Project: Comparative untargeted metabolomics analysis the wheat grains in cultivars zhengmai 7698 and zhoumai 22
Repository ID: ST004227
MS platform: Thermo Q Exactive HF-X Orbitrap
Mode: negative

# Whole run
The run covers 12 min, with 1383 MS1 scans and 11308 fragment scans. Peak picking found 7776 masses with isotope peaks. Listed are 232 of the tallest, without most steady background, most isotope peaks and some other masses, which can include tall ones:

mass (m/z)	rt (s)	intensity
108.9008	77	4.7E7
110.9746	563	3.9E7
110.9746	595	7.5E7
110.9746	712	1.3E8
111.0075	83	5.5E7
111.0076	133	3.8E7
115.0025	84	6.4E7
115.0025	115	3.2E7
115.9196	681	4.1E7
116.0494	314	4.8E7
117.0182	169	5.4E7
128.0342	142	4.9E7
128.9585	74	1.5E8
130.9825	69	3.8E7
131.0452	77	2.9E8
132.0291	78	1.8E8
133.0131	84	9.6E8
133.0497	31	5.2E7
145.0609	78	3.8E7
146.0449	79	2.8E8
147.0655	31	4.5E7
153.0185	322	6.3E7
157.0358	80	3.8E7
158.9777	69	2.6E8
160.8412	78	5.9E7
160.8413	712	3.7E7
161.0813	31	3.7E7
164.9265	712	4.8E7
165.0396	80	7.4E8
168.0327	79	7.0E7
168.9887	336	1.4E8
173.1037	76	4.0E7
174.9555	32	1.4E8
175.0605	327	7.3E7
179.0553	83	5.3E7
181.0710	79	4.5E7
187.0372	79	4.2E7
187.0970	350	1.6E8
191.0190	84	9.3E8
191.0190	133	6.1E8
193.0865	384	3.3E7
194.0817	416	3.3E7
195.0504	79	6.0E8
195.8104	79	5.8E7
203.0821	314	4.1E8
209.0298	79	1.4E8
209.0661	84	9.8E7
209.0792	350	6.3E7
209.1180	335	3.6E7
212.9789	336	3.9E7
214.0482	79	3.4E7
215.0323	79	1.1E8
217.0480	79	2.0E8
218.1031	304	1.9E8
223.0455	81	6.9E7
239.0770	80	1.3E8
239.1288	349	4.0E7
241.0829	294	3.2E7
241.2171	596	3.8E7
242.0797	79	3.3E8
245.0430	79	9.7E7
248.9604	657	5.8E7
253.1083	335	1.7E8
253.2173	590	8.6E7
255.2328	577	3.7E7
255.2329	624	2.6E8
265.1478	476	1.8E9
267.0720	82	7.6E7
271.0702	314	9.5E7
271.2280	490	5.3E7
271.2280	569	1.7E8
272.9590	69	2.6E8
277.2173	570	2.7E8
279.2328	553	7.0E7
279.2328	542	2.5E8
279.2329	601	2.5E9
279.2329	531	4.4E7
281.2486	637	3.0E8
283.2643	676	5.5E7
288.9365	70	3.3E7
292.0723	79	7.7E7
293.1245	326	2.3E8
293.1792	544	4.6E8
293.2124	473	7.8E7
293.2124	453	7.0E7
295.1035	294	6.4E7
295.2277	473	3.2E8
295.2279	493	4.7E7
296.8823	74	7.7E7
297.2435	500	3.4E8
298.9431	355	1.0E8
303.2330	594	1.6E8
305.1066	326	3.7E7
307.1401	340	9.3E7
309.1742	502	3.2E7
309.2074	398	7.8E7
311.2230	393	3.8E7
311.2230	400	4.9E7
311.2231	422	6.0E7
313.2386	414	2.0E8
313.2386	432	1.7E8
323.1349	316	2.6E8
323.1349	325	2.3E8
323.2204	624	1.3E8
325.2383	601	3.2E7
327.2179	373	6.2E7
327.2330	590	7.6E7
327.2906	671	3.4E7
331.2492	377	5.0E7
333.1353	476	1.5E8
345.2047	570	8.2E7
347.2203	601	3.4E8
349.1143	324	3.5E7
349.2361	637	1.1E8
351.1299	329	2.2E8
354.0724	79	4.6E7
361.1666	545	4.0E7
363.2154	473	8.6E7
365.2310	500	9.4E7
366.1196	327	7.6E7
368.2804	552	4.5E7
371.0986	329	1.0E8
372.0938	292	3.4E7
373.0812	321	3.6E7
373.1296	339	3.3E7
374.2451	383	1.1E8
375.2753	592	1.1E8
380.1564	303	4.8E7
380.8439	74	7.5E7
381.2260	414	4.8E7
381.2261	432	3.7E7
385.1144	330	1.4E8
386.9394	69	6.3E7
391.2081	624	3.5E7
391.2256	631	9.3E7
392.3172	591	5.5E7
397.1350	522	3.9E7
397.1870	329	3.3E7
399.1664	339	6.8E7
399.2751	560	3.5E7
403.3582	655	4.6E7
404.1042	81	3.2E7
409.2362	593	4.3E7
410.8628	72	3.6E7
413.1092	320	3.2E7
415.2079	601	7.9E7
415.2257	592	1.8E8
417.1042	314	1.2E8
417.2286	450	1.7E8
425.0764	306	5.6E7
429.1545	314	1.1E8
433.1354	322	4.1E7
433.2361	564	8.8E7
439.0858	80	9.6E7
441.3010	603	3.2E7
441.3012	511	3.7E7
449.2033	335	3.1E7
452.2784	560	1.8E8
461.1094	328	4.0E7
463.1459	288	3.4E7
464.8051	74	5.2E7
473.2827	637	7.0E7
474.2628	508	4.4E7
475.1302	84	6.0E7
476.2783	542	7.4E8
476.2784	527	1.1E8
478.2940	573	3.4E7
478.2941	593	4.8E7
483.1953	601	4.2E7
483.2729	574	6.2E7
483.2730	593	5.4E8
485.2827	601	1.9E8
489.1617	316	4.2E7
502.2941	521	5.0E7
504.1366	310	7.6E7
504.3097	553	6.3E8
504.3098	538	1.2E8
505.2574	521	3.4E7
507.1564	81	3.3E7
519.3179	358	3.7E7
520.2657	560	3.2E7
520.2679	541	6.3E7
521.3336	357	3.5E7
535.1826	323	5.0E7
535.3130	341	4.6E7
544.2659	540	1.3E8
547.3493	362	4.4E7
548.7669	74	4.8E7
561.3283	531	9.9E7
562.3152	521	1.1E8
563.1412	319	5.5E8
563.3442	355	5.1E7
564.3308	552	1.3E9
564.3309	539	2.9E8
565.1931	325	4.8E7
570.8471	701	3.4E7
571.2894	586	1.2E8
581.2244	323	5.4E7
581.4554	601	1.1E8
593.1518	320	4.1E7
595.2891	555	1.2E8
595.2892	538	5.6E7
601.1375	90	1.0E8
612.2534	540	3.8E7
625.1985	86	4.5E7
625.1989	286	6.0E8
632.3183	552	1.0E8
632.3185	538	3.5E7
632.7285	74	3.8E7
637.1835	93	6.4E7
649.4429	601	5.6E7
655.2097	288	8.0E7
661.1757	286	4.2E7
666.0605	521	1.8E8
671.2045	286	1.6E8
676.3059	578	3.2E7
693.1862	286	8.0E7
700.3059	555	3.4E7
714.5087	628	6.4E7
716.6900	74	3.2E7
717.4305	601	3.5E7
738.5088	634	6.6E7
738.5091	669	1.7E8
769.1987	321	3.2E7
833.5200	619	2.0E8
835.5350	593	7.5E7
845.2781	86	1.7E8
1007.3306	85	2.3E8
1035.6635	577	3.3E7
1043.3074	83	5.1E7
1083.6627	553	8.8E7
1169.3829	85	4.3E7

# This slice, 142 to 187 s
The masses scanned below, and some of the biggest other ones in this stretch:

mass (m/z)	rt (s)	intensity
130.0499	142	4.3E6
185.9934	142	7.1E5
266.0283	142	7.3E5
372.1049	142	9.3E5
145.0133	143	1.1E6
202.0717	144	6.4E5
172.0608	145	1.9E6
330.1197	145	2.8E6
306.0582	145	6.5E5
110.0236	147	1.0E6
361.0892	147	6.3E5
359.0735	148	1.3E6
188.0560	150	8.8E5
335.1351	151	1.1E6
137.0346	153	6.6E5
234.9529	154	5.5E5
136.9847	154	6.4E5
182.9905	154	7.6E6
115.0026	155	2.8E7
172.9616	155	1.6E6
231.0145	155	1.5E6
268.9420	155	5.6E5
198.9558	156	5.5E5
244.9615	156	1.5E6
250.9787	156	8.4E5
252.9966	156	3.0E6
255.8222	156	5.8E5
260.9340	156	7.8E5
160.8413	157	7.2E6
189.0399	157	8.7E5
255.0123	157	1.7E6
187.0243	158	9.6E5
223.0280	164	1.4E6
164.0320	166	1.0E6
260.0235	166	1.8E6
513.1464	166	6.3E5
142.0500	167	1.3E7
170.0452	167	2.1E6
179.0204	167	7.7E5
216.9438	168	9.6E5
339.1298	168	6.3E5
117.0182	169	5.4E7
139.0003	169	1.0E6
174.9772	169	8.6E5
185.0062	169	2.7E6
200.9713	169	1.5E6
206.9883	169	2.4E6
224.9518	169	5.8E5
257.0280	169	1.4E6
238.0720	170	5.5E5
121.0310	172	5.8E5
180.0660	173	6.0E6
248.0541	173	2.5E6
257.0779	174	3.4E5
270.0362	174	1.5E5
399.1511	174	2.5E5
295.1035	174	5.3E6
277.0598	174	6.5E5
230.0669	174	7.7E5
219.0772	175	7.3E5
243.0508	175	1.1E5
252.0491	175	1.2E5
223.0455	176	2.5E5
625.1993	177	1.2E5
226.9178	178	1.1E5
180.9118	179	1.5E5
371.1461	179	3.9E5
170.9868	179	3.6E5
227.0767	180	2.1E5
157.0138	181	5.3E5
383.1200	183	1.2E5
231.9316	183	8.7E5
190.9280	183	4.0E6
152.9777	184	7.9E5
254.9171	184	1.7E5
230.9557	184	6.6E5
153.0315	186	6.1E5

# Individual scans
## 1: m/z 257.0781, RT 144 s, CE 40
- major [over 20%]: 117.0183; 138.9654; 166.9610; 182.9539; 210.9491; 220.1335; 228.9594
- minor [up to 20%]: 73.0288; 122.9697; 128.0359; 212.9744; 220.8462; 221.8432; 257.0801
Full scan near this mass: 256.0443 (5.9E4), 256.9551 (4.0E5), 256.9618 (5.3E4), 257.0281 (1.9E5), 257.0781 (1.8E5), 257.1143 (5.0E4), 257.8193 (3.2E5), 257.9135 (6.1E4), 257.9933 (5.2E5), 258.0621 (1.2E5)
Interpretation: Reads as inorganic or metal-containing ion. A better scan would help confirm this. The spectrum may be mixed.

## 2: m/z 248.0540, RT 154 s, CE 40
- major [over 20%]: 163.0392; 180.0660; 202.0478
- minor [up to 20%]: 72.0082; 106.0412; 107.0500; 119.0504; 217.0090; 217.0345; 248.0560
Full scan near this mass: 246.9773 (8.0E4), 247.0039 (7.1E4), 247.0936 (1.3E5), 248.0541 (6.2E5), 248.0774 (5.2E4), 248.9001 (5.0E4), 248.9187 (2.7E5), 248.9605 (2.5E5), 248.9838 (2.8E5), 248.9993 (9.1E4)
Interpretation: Composition C10H11NNaO5-; not identified further. Class: Carboxylic acids and derivatives. This ion alone may not settle the call.
Peak assignments:
  72.0082 C2H2NO2- loss of C8H9NaO3
  107.0500 C7H7O- loss of C3H4NNaO4
  119.0504 C8H7O- loss of C2H4NNaO4
  163.0392 C9H7O3- loss of CH4NNaO2
  180.0660 C9H10NO3- loss of CHNaO2
  202.0478 C9H9NNaO3- loss of CH2O2
  217.0345 C9H8NNaO4-•

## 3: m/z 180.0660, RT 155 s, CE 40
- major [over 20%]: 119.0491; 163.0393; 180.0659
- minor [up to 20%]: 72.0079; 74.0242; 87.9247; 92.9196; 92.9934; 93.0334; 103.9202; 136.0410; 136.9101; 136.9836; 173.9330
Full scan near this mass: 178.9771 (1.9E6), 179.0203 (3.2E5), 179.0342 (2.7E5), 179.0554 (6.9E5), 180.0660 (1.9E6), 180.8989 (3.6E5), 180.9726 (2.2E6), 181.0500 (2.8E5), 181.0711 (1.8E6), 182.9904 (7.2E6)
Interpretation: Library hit: Tyrosine; C9H11NO3; [M-H]-; NC(Cc1ccc(O)cc1)C(=O)O. Class: Organic acids and derivatives / Carboxylic acids and derivatives.
Peak assignments:
  72.0079 C2H2NO2- loss of C7H8O
  93.0334 C6H5O- loss of C3H5NO2
  119.0491 C8H7O- loss of CH3NO2
  163.0393 C9H7O3- loss of NH3
  180.0659 C9H10NO3- (precursor)

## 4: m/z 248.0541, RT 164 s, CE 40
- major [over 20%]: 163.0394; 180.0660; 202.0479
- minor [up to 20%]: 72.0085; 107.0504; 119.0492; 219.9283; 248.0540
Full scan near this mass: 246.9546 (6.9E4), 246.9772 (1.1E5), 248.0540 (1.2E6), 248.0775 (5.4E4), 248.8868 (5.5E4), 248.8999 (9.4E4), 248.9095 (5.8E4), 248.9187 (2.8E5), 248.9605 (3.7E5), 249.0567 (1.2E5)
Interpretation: Comes out with scan 3, and the two masses fit one molecule, C9H11NO3, as [M-H]- there and [M-H+HCOONa]- here. So this ion is probably C10H11NNaO5-.
Peak assignments:
  72.0085 C2H2NO2- loss of C8H9NaO3
  119.0492 C8H7O- loss of C2H4NNaO4
  163.0394 C9H7O3- loss of CH4NNaO2
  180.0660 C9H10NO3- loss of CHNaO2
  202.0479 C9H9NNaO3- loss of CH2O2
  248.0540 C10H11NNaO5- (precursor)

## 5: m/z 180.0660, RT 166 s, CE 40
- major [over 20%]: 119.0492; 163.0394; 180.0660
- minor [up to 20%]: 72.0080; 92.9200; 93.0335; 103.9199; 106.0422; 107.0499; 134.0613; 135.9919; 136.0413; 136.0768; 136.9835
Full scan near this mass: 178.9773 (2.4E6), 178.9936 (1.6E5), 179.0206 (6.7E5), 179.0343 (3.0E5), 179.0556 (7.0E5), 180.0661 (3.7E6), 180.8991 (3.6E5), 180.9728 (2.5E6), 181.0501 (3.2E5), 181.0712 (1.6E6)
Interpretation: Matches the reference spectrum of Tyrosine. Formula C9H11NO3, ion [M-H]-, structure NC(Cc1ccc(O)cc1)C(=O)O. Ambiguous: 3-Hydroxyphenylalanine (NC(Cc1cccc(O)c1)C(=O)O) fits too.
Peak assignments:
  72.0080 C2H2NO2- loss of C7H8O
  93.0335 C6H5O- loss of C3H5NO2
  107.0499 C7H7O- loss of C2H3NO2
  119.0492 C8H7O- loss of CH3NO2
  134.0613 C8H8NO- loss of CH2O2
  136.0768 C8H10NO- loss of CO2
  163.0394 C9H7O3- loss of NH3
  180.0660 C9H10NO3- (precursor)

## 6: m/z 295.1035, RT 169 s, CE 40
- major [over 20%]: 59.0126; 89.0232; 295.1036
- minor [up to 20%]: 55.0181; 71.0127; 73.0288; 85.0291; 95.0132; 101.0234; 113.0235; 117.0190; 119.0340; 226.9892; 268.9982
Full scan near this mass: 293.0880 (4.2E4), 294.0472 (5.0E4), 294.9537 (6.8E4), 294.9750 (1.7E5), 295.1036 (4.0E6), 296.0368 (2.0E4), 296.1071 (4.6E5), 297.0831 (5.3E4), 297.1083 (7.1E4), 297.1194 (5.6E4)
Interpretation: Unknown.

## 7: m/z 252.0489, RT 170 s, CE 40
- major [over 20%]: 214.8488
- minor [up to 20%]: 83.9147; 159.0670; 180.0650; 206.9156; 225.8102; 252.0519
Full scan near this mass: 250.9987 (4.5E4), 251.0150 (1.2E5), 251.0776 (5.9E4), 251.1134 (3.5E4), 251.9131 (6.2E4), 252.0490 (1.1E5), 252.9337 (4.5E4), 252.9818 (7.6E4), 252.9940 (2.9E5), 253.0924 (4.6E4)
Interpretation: Ion formula probably C9H11NNaO6-. This ion alone may not settle the call. Much of the strong signal is not assigned to this ion.

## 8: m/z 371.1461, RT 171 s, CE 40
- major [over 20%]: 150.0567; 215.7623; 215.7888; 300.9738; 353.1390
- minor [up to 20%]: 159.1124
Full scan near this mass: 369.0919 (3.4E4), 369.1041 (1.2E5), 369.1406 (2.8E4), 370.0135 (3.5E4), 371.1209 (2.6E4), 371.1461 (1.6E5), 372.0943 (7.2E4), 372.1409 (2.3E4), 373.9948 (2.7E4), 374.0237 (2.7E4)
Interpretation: Ion formula probably C16H23N2O8-. A better scan would help confirm this. Much of the strong signal is not assigned to this ion.

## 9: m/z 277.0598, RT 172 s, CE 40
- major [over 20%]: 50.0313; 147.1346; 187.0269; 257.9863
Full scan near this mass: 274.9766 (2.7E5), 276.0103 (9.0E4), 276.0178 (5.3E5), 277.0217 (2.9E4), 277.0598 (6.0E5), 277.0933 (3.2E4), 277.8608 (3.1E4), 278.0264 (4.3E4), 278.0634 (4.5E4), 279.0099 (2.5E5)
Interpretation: Ion formula probably C7H17O9S-. Much of the strong signal is not assigned to this ion.

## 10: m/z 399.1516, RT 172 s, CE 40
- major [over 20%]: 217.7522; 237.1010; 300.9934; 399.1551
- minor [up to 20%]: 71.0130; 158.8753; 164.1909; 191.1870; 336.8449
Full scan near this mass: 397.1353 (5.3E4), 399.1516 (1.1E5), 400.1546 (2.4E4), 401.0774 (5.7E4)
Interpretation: Ion formula probably C15H27O12-. A better scan would help confirm this. Much of the strong signal is not assigned to this ion.

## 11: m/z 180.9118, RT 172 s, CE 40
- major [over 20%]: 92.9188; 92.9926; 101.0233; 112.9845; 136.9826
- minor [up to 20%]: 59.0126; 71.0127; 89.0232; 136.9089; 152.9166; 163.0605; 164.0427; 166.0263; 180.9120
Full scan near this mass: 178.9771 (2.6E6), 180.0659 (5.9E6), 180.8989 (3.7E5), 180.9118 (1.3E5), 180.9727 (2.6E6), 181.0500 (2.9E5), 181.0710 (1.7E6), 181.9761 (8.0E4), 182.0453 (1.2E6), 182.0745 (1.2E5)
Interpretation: Not annotated. The spectrum may be mixed.

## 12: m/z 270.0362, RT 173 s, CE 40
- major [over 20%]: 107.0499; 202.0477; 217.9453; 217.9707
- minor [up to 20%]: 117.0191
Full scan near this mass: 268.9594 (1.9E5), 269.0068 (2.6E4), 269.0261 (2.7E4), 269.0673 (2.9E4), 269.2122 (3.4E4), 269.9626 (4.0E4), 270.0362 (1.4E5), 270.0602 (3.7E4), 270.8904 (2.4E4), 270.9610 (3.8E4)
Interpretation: Unknown.

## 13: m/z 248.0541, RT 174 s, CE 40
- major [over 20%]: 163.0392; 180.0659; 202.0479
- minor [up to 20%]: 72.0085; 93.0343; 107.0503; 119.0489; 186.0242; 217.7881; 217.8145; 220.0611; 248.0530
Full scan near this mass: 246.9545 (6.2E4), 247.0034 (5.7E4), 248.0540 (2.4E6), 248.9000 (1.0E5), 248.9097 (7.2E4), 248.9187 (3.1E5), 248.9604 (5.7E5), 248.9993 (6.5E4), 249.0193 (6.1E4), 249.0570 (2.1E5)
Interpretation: This mass peaks at the same time as that of scan 3, and together they fit one molecule, C9H11NO3, as [M-H]- there and [M-H+HCOONa]- here. So this ion is probably C10H11NNaO5-.
Peak assignments:
  72.0085 C2H2NO2- loss of C8H9NaO3
  93.0343 C6H5O- loss of C4H6NNaO4
  119.0489 C8H7O- loss of C2H4NNaO4
  163.0392 C9H7O3- loss of CH4NNaO2
  180.0659 C9H10NO3- loss of CHNaO2
  202.0479 C9H9NNaO3- loss of CH2O2
  248.0530 C10H11NNaO5- (precursor)

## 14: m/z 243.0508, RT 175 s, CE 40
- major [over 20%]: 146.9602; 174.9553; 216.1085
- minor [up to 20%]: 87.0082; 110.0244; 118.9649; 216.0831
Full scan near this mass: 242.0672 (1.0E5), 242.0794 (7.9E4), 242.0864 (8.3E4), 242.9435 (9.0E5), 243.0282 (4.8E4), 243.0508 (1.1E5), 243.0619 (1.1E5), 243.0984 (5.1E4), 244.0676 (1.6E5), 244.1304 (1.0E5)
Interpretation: Reads as inorganic or metal-containing ion. The spectrum may be mixed.

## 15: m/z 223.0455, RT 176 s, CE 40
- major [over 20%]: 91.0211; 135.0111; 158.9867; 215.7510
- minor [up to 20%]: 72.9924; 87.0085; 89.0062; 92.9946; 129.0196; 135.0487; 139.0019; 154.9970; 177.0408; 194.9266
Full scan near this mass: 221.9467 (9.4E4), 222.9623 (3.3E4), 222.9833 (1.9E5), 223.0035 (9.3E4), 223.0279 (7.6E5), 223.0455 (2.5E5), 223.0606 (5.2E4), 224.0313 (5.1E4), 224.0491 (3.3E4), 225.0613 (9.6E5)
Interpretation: Unassigned. The spectrum may be mixed.

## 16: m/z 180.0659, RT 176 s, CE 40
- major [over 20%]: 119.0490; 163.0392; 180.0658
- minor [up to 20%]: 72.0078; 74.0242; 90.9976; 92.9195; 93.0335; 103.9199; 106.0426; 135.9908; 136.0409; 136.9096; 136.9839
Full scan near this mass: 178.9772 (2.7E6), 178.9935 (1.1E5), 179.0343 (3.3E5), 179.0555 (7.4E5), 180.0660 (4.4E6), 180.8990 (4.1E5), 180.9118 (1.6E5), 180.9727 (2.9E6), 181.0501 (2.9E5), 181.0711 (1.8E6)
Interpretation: Neutral formula C9H11NO3 ([M-H]-); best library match Tyrosine, SMILES NC(Cc1ccc(O)cc1)C(=O)O. The spectrum does not separate it from 3-Hydroxyphenylalanine (NC(Cc1cccc(O)c1)C(=O)O).
Peak assignments:
  72.0078 C2H2NO2- loss of C7H8O
  74.0242 C2H4NO2- loss of C7H6O
  93.0335 C6H5O- loss of C3H5NO2
  119.0490 C8H7O- loss of CH3NO2
  163.0392 C9H7O3- loss of NH3
  180.0658 C9H10NO3- (precursor)

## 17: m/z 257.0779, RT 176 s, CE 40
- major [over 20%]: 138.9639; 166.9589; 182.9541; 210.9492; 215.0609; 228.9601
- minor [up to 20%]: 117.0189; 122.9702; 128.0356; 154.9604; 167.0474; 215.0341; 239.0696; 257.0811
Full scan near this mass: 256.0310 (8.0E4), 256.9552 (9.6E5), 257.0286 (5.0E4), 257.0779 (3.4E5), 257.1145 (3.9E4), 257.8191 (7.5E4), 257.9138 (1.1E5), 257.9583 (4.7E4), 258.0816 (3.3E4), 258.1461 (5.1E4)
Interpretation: Reads as inorganic or metal-containing ion. The spectrum may be mixed.

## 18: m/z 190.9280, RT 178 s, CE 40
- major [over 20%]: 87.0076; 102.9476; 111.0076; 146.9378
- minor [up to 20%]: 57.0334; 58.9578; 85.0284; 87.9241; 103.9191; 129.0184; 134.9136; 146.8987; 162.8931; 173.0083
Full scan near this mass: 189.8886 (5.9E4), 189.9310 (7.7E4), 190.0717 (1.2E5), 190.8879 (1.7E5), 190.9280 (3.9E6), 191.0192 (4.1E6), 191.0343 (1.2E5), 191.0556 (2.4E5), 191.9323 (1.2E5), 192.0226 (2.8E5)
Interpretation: Reads as inorganic or metal-containing ion. The spectrum may be mixed.

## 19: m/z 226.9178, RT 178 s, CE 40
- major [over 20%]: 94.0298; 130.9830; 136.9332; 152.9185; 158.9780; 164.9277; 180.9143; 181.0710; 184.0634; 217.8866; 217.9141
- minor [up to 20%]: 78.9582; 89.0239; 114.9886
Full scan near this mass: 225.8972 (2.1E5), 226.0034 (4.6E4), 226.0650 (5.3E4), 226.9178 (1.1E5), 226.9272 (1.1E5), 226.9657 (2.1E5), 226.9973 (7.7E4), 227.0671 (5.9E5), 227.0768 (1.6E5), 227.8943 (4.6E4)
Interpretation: Reads as inorganic or metal-containing ion. The spectrum may be mixed.

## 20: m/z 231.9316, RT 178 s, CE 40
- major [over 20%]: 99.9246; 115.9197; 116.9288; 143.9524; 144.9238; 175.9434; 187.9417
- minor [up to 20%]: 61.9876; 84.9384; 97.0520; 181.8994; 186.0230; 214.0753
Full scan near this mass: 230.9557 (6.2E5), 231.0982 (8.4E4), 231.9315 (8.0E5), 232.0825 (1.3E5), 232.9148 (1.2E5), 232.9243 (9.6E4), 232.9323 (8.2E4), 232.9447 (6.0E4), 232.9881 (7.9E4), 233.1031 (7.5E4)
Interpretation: Reads as inorganic or metal-containing ion.

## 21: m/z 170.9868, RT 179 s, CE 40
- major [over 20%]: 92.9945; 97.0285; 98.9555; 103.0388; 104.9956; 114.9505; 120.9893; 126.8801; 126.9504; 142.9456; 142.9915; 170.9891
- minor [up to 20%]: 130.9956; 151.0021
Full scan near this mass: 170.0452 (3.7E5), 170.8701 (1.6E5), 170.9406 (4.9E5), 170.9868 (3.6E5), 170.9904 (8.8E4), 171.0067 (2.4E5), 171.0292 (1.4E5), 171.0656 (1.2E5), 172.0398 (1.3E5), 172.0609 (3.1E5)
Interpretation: Precursor loses CO to 142.9915. The spectrum may be mixed.

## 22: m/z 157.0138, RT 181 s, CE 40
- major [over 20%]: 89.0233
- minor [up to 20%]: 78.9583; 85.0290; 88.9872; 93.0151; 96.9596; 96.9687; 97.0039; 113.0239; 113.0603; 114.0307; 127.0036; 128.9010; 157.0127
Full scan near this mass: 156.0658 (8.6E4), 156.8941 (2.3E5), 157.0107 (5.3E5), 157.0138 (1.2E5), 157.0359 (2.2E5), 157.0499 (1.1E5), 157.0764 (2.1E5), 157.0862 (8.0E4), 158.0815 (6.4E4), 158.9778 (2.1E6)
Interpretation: Tentative formulas, best first: C6H5O5-, score 0.85. Assuming C6H5O5-: peaks explained: 127.0036 C5H3O4-, 113.0239 C5H5O3-. The spectrum may be mixed.

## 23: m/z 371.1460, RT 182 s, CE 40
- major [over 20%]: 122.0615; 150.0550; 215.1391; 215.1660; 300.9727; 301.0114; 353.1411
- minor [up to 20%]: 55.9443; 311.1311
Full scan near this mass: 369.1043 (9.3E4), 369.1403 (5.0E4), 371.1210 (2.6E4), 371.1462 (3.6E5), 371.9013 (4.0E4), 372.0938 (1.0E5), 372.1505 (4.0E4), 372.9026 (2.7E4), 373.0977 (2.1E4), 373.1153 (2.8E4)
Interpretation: Ion C16H23N2O8-, likely [M-H]- of C16H24N2O8; structure open. A better scan would help confirm this.
Peak assignments:
  150.0550 C8H8NO2-
  215.1391 C10H19N2O3- loss of C6H4O5
Structure candidates for C16H24N2O8 [M-H]-, most likely first:
  0.36 CC(=O)NC1C(OCc2cnc(C)c(O)c2CO)OC(CO)C(O)C1O
  0.11 CC(=O)NC1C(OCc2c(CO)cnc(C)c2O)OC(CO)C(O)C1O
  0.53 something else

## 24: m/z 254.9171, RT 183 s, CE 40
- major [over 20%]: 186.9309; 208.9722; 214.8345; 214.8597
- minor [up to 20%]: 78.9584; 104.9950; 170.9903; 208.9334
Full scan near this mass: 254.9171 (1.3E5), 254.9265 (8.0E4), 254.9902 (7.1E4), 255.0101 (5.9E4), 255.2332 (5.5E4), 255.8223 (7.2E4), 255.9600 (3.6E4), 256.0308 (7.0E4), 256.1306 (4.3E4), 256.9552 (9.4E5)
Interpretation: Reads as inorganic or metal-containing ion. The spectrum may be mixed.

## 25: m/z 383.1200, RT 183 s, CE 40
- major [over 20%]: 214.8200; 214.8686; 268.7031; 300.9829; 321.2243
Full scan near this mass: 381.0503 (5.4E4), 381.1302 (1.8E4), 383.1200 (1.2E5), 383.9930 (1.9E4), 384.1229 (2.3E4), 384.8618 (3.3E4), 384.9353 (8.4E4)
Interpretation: Ion formula probably C14H23O12-. This ion alone may not settle the call. Much of the strong signal is not assigned to this ion.

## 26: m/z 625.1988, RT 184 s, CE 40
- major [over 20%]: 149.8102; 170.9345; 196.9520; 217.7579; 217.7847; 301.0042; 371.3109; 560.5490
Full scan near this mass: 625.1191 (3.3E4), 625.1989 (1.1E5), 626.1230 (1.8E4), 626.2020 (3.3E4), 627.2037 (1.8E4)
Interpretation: Ion formula probably C25H37O18-. A better scan would help confirm this. Much of the strong signal is not assigned to this ion.

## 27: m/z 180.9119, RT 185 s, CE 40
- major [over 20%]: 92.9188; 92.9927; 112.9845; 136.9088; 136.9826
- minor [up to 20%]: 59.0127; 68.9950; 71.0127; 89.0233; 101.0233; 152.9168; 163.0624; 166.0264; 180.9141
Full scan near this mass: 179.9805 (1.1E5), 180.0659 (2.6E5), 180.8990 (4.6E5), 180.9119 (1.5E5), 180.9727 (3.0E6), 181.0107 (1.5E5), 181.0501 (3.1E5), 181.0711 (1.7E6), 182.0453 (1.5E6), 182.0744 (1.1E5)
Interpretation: Unknown. The spectrum may be mixed.

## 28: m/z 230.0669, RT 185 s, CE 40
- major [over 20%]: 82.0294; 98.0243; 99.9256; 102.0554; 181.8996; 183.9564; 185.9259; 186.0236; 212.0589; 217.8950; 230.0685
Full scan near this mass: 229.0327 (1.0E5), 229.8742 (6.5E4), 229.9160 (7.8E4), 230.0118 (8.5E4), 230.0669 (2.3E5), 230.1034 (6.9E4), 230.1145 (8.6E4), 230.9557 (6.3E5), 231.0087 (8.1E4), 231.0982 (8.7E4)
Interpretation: Ion formula probably C9H12NO6-. A better scan would help confirm this. Much of the strong signal is not assigned to this ion. The spectrum may be mixed.

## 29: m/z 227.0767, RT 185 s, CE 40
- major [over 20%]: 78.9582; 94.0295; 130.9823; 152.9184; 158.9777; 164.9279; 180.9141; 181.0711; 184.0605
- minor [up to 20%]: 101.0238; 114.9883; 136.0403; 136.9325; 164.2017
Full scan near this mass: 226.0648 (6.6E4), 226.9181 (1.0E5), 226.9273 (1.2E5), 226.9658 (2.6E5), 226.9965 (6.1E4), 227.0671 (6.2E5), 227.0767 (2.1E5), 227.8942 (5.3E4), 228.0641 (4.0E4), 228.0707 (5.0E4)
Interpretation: Precursor loses CH2O2 to 181.0711. The spectrum may be mixed.

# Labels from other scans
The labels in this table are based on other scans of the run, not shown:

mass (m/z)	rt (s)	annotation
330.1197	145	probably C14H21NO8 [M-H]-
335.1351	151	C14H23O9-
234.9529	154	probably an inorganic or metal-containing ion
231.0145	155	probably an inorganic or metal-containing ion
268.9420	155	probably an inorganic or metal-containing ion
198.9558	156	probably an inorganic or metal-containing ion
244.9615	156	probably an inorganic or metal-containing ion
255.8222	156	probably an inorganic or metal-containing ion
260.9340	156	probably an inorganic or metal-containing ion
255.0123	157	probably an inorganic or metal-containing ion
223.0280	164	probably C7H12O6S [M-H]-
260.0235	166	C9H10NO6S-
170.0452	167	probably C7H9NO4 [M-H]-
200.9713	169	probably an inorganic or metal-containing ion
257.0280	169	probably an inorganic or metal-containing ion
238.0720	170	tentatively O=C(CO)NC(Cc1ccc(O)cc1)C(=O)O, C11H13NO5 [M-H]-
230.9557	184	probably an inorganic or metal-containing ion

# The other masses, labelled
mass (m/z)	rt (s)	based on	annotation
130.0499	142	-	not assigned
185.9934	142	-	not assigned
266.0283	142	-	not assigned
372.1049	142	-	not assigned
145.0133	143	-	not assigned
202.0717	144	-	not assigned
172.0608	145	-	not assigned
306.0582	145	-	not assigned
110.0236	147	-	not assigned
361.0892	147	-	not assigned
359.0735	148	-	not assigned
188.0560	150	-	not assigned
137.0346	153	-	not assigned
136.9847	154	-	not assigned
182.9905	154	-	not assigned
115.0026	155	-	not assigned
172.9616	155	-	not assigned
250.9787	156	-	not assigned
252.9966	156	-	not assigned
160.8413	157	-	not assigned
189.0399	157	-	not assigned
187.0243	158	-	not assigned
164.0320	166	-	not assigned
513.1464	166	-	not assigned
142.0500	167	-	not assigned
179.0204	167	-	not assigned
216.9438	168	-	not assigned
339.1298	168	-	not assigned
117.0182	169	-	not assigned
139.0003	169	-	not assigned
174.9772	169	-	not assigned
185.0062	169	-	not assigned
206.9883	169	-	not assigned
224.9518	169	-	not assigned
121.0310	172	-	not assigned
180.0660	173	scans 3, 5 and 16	putatively Tyrosine, C9H11NO3 [M-H]-
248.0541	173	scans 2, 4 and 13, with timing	probably [M-H+HCOONa]- of the molecule that gives 180.0660 (putatively Tyrosine)
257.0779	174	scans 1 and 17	probably an inorganic or metal-containing ion
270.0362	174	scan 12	not assigned
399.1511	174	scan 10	tentatively C15H27O12- (the spectrum may be mixed)
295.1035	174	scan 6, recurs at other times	not assigned (perhaps background, or a peak's tail)
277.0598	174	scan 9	tentatively C7H17O9S- (the spectrum may be mixed)
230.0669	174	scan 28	tentatively C9H12NO6- (the spectrum may be mixed)
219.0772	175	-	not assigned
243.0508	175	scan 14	probably an inorganic or metal-containing ion
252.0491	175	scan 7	tentatively C9H11NNaO6- (the spectrum may be mixed)
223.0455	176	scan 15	not assigned
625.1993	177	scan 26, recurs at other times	tentatively C25H37O18- (the spectrum may be mixed) (perhaps background, or a peak's tail)
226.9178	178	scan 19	probably an inorganic or metal-containing ion
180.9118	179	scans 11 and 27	not assigned
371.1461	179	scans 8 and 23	probably C16H24N2O8 [M-H]-
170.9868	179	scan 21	not assigned
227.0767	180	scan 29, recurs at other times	not assigned (perhaps background, or a peak's tail)
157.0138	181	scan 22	not assigned
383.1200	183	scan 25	tentatively C14H23O12- (the spectrum may be mixed)
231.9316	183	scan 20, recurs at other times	probably an inorganic or metal-containing ion (perhaps background, or a peak's tail)
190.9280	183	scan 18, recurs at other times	probably an inorganic or metal-containing ion (perhaps background, or a peak's tail)
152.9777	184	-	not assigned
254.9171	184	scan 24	probably an inorganic or metal-containing ion
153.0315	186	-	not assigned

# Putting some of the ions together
- At 173 s, 2 masses probably come from one molecule, putatively Tyrosine (C9H11NO3): 180.0660 [M-H]- and 248.0541 [M-H+HCOONa]-.